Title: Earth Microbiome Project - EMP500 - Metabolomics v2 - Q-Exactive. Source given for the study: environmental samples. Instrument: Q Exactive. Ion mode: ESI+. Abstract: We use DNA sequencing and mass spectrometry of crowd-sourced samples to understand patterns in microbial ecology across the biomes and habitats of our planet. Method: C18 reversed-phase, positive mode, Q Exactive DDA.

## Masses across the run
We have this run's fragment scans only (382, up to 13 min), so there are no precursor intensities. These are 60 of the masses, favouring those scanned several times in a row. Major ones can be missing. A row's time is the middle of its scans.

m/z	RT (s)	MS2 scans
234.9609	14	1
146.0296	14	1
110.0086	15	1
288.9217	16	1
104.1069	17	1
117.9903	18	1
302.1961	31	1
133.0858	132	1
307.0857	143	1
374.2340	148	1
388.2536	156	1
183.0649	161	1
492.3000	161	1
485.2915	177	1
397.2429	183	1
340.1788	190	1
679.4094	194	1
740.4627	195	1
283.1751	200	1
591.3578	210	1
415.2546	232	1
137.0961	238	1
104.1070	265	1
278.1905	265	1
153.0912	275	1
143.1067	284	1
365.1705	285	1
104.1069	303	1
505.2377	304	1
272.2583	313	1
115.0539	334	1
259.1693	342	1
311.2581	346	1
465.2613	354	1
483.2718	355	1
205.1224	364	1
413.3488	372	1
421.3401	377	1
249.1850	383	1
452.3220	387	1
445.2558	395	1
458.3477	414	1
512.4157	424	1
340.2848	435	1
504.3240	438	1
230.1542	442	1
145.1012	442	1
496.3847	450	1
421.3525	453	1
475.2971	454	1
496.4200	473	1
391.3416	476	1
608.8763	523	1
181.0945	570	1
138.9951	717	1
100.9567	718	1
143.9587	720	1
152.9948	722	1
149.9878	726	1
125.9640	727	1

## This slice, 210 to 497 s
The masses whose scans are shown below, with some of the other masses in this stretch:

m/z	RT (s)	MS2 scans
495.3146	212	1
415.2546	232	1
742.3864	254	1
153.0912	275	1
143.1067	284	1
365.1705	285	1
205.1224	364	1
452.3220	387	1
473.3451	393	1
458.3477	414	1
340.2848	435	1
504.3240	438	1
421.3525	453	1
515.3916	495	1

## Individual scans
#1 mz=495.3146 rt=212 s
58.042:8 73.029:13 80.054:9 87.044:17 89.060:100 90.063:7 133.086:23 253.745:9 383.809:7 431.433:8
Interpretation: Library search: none. Tentative formulas, best first: C24H47O10+ 0.09. By mass alone: 133.086 C6H13O3+, 89.060 C4H9O2+, 87.044 C4H7O2+, 73.029 C3H5O2+. Often a marker: 133.086 (polyethylene glycol unit), 89.060 (polyethylene glycol unit); isomers are possible.

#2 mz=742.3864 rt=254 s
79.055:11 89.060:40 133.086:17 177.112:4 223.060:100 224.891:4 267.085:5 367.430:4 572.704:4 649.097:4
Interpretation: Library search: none. Formula: undetermined. By mass alone: 133.086 C6H13O3+, 89.060 C4H9O2+, 79.055 C6H7+. Often a marker: 133.086 (polyethylene glycol unit), 89.060 (polyethylene glycol unit); isomers are possible.

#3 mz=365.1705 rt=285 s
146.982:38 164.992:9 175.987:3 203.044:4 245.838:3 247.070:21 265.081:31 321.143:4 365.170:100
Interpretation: Likely bis(2-butoxyethyl) 2-hydroxyethyl phosphate, CCCCOCCOP(=O)(OCCO)OCCOCCCC (C14H31O7P, [M+Na]+). (p = 0.74).
Structure candidates for C14H31O7P [M+Na]+, most likely first: bis(2-butoxyethyl) 2-hydroxyethyl phosphate, CCCCOCCOP(=O)(OCCO)OCCOCCCC, p=74% | other, p=26%
Assigned peaks: 146.982 = C2H5NaO4P+ | 164.992 = C2H7NaO5P+ | 203.044 = C6H13NaO4P+ | 247.070 = C8H17NaO5P+ | 265.081 = C8H19NaO6P+ | 365.170 = C14H31NaO7P+ precursor

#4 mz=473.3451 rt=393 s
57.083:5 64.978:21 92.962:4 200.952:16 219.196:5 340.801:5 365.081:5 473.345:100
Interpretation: The ion is C24H50NaO7+. Another ion of the same compound would help confirm this.

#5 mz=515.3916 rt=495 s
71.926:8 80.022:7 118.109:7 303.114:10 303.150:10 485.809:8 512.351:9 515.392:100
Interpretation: The ion is C27H56NaO7+. Another ion of the same compound would help confirm this.

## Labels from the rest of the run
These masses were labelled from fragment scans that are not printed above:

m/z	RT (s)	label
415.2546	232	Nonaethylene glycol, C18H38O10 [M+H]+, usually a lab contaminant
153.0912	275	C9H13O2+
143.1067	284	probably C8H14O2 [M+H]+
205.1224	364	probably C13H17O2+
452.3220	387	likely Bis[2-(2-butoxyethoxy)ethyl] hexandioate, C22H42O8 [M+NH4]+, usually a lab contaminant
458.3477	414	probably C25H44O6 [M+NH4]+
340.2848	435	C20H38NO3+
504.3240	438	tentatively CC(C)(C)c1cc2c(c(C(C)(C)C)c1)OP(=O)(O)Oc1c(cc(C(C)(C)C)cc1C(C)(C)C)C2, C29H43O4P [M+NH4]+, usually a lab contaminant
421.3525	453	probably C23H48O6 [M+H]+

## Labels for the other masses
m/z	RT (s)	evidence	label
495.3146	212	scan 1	not assigned
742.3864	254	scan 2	not assigned
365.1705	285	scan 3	likely bis(2-butoxyethyl) 2-hydroxyethyl phosphate, C14H31O7P [M+Na]+, usually a lab contaminant
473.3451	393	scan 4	probably C24H50NaO7+
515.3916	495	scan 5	probably C27H56NaO7+